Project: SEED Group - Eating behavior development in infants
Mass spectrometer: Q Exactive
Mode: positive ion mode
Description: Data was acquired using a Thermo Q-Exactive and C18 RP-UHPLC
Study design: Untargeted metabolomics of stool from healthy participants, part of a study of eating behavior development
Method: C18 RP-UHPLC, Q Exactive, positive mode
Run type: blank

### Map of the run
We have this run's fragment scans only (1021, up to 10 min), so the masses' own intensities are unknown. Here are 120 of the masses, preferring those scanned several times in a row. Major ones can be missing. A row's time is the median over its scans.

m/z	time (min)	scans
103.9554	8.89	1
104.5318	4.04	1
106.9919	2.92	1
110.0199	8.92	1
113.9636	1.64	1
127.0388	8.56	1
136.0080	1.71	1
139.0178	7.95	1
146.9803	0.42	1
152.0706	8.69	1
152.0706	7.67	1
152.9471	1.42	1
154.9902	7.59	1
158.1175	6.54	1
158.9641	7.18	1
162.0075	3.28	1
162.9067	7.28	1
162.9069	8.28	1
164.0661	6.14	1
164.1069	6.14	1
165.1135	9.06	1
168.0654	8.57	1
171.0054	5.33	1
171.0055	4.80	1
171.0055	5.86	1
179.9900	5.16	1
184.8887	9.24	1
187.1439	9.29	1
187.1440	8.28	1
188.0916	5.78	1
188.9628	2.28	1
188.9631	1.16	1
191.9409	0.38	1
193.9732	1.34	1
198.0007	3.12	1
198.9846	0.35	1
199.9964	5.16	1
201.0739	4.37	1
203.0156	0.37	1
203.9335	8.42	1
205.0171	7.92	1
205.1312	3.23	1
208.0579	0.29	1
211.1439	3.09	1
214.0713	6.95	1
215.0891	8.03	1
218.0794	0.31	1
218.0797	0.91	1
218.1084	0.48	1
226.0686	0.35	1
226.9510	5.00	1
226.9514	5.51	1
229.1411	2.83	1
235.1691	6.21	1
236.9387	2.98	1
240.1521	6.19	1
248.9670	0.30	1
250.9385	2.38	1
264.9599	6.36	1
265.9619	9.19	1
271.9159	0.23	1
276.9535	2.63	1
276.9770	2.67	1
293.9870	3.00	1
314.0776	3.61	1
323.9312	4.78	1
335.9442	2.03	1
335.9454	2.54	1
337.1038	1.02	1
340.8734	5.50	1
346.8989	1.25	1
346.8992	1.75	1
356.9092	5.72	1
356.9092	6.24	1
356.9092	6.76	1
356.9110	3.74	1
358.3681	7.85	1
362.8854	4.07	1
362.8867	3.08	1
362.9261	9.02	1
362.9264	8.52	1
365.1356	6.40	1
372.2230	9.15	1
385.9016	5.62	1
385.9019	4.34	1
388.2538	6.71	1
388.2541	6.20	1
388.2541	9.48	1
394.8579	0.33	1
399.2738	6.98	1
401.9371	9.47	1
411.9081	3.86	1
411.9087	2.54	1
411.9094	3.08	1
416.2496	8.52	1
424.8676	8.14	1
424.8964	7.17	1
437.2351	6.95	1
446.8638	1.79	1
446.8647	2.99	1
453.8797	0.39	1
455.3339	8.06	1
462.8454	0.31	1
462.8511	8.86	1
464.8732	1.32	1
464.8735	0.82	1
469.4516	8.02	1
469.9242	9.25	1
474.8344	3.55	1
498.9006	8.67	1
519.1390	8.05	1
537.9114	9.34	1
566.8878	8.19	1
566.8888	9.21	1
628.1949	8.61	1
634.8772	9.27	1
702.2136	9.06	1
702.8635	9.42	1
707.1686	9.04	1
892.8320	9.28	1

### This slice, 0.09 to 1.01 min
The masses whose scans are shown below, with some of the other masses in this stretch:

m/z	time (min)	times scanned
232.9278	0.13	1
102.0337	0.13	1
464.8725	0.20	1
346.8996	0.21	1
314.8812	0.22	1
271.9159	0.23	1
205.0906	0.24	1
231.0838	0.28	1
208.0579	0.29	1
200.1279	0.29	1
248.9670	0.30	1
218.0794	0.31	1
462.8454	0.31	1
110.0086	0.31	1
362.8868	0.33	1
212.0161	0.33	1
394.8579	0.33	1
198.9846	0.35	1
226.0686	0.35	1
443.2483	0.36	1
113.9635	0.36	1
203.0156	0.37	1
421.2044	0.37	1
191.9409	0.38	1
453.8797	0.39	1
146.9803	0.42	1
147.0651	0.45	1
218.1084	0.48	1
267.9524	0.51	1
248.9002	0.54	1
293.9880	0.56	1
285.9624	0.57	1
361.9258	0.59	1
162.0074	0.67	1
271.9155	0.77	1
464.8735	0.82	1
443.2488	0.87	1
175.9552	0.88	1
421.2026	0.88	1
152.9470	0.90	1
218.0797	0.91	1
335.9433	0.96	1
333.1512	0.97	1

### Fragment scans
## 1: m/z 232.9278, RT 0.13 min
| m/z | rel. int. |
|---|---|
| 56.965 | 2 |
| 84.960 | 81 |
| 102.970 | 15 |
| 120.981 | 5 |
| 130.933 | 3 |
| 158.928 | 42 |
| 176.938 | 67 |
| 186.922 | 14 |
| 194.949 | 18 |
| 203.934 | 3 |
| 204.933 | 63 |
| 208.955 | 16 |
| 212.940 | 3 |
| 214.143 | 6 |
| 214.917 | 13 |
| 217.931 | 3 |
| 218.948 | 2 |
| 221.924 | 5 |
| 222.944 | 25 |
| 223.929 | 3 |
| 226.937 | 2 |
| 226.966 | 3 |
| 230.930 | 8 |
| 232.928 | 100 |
Reads as inorganic or metal-containing ion. (p = 0.80)

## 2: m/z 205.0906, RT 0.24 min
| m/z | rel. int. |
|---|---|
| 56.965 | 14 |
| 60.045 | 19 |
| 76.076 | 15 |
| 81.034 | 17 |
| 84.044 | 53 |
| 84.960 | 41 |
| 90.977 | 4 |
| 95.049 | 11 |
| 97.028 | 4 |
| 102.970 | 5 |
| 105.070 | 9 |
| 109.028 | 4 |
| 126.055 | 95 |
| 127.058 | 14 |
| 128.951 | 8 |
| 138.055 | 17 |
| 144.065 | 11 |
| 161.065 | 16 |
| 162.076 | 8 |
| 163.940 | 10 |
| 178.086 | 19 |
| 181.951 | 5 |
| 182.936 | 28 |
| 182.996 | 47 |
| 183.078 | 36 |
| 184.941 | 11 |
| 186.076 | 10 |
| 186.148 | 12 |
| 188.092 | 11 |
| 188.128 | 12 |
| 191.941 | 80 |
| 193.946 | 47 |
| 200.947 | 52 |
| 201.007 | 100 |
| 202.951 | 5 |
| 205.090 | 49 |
Tentative composition C8H14NO5+. What was isolated is the M+1 isotope of that ion.

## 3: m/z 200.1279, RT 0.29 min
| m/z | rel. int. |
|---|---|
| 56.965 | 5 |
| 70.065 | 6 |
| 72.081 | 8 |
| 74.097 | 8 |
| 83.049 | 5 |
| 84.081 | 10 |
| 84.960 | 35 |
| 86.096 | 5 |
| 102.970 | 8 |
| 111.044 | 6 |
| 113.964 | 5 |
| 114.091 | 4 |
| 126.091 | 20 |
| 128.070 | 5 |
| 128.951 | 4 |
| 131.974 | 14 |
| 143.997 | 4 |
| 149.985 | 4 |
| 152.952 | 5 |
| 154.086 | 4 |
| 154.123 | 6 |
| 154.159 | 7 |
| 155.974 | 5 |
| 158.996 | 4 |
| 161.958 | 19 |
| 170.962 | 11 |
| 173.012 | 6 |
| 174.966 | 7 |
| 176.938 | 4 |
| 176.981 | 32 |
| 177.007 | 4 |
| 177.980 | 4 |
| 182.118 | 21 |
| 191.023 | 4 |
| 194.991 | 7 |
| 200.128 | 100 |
Tentative composition C10H18NO3+.

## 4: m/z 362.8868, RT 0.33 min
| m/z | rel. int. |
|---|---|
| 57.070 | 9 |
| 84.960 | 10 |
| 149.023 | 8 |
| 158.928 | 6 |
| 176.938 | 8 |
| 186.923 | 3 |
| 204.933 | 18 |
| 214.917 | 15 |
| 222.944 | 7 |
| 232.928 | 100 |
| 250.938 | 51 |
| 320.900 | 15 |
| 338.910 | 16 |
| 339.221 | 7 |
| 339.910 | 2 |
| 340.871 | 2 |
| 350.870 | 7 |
Reads as inorganic or metal-containing ion. (p = 0.80)

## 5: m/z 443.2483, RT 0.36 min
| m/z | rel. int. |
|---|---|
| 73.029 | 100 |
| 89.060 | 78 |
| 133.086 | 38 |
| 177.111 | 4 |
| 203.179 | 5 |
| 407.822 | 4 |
Ion C19H39O11+, likely [M+H]+ of C19H38O11; structure open. (p = 0.76).
Peaks:
73.029 = C3H5O2+
89.060 = C4H9O2+
133.086 = C6H13O3+
177.111 = C8H17O4+
203.179 = C15H23+
Candidates for C19H38O11 [M+H]+, with the chance of each:
0.17 O=COCCOCCOCCOCCOCCOCCOCCOCCOCCO (in silico)
0.05 O=C(O)CCOCCOCCOCCOCCOCCOCCOCCOCCO
0.78 something else

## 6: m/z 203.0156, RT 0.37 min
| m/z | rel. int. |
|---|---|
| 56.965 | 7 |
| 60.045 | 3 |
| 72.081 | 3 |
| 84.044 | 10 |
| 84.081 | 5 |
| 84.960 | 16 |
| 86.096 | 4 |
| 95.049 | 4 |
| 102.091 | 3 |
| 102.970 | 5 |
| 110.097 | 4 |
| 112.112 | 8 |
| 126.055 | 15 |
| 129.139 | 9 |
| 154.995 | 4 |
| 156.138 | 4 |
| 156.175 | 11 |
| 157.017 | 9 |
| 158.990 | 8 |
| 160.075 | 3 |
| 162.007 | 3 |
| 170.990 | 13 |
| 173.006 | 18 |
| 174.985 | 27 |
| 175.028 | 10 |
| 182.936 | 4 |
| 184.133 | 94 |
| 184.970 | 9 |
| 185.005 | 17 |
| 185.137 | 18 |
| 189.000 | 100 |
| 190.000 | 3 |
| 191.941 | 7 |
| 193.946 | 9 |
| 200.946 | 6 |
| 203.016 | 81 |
Reads as calcium adduct ion (CaC5H11N2O2S+). This scan alone may not settle the call. (p = 0.78)

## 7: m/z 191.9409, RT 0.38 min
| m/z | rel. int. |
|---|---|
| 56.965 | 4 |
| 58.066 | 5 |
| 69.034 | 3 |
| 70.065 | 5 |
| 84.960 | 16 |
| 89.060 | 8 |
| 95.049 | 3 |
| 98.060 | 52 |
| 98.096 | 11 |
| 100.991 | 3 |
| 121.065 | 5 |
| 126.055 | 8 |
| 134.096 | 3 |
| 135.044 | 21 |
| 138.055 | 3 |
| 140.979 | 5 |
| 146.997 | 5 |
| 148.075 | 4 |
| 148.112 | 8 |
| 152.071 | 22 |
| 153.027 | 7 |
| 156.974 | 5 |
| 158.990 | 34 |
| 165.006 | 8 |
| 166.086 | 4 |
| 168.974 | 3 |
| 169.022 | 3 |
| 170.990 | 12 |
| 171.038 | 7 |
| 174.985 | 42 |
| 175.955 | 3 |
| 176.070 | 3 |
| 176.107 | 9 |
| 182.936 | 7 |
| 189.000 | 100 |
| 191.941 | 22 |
No formula scored well. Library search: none.

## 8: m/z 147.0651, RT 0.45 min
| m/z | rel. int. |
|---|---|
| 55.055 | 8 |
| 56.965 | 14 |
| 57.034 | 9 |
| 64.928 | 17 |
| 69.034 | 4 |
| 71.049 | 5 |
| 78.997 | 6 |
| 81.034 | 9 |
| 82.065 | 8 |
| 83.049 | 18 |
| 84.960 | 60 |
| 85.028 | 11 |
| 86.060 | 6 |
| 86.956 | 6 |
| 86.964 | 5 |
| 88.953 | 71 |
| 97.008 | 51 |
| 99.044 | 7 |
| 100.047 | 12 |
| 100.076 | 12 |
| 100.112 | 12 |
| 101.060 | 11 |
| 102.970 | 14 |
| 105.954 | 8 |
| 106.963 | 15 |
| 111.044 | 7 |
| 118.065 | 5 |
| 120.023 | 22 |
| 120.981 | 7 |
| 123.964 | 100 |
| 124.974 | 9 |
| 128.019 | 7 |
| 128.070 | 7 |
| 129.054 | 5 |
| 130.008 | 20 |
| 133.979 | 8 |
Ion C6H11O4+, likely [M+H]+ of C6H10O4; structure open. Some main peaks are unassigned, so the spectrum may be mixed.

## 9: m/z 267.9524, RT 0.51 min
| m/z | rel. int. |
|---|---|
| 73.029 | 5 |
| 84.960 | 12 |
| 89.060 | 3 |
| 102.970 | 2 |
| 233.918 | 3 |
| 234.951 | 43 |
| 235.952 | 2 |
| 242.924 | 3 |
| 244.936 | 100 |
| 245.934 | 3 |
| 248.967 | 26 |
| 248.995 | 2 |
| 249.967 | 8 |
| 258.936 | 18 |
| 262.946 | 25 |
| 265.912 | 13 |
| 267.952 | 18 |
Reads as inorganic or metal-containing ion. (p = 0.80)

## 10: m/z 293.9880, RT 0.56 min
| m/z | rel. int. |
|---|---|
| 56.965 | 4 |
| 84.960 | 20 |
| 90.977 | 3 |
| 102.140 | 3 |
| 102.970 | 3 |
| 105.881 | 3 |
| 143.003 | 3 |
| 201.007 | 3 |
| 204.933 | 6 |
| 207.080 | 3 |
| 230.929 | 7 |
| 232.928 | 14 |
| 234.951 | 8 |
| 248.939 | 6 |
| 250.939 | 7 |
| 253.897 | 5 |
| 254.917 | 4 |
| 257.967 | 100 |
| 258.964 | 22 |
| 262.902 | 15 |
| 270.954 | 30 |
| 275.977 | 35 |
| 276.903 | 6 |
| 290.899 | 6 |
Reads as inorganic or metal-containing ion. (p = 0.80)

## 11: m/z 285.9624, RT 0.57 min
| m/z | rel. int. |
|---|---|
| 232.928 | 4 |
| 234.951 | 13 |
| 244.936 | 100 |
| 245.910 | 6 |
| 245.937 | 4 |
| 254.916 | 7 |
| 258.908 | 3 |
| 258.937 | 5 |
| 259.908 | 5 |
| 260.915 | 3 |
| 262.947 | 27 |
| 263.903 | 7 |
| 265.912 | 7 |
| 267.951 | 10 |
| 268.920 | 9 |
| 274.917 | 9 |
Reads as inorganic or metal-containing ion. (p = 0.80)

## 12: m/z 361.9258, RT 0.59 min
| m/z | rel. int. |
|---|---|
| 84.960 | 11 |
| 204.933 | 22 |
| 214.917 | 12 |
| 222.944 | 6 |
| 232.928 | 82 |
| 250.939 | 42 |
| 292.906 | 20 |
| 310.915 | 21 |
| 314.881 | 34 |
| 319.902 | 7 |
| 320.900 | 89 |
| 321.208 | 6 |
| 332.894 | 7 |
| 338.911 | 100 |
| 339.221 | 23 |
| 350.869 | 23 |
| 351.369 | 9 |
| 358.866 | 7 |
Reads as inorganic or metal-containing ion. (p = 0.80)

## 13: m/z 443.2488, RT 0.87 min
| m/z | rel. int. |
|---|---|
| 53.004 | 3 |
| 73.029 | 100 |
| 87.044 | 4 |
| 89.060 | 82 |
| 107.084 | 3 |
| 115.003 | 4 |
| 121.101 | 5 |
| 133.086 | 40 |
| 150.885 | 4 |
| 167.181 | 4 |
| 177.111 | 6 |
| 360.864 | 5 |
Ion C19H39O11+, likely [M+H]+ of C19H38O11; structure open. (p = 0.76).
Peaks:
73.029 = C3H5O2+
87.044 = C4H7O2+
89.060 = C4H9O2+
121.101 = C9H13+
133.086 = C6H13O3+
Candidates for C19H38O11 [M+H]+, with the chance of each:
0.17 O=COCCOCCOCCOCCOCCOCCOCCOCCOCCO (in silico)
0.05 O=C(O)CCOCCOCCOCCOCCOCCOCCOCCOCCO
0.78 something else

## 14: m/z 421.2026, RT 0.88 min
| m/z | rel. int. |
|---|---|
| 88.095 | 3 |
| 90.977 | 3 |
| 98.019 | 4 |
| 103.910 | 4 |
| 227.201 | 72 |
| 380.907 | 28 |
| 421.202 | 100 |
Ion C17H34NaO10+, likely [M+Na]+ of C17H34O10; structure open. This ion alone may not settle the call. (p = 0.78).
Peaks:
227.201 = C14H27O2+
421.202 = C17H34NaO10+ precursor

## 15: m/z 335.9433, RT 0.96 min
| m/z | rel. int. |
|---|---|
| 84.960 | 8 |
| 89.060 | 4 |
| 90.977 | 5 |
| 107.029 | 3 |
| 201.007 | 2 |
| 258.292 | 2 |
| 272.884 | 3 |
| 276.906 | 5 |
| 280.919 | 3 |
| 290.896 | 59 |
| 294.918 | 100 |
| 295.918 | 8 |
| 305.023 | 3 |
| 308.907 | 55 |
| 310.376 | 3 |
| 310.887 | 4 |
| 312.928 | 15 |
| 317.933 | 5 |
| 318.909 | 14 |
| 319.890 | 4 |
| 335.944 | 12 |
Reads as inorganic or metal-containing ion. (p = 0.80)

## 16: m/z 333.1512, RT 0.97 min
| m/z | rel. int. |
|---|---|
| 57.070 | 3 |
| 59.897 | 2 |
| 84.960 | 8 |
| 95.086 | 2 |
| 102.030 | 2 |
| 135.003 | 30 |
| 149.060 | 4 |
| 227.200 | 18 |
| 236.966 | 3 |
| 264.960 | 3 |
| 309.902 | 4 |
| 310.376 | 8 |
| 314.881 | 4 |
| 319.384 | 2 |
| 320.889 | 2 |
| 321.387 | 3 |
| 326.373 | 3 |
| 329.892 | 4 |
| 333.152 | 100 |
Fragments with one fitting formula: 95.086 C7H11+, 57.070 C4H9+. No formula scored well. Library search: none.

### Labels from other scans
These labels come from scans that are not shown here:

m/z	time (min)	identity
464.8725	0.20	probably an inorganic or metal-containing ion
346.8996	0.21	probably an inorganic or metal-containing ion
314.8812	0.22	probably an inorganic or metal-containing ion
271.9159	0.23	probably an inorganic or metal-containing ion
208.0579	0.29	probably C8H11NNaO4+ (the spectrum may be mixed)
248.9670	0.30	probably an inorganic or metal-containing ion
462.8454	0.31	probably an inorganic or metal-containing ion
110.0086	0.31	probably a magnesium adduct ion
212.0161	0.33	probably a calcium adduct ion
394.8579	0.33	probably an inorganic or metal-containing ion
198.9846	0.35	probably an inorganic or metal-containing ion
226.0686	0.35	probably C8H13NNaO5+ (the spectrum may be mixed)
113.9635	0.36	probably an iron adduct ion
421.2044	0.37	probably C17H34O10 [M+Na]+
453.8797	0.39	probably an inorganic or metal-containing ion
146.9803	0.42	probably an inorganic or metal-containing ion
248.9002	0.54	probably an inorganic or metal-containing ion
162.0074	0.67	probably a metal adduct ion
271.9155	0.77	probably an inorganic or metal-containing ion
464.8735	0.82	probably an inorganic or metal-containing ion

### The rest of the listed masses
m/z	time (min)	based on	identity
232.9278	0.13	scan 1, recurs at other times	probably an inorganic or metal-containing ion (perhaps background, or a peak's tail)
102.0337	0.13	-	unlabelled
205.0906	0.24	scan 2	perhaps an isotope peak of C8H14NO5+
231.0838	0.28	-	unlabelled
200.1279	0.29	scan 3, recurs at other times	tentatively C10H18NO3+ (perhaps background, or a peak's tail)
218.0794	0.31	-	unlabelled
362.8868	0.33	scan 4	probably an inorganic or metal-containing ion
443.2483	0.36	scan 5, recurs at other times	probably C19H38O11 [M+H]+ (perhaps background, or a peak's tail)
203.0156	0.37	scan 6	probably a calcium adduct ion
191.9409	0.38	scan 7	unlabelled
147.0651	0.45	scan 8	probably C6H10O4 [M+H]+ (the spectrum may be mixed)
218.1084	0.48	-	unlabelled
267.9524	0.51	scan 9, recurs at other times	probably an inorganic or metal-containing ion (perhaps background, or a peak's tail)
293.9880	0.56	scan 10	probably an inorganic or metal-containing ion
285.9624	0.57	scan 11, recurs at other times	probably an inorganic or metal-containing ion (perhaps background, or a peak's tail)
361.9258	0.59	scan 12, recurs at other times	probably an inorganic or metal-containing ion (perhaps background, or a peak's tail)
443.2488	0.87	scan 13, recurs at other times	probably C19H38O11 [M+H]+ (perhaps background, or a peak's tail)
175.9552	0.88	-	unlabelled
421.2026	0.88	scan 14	probably C17H34O10 [M+Na]+
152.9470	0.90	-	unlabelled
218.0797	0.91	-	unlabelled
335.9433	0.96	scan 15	probably an inorganic or metal-containing ion
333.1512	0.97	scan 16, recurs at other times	unlabelled (perhaps background, or a peak's tail)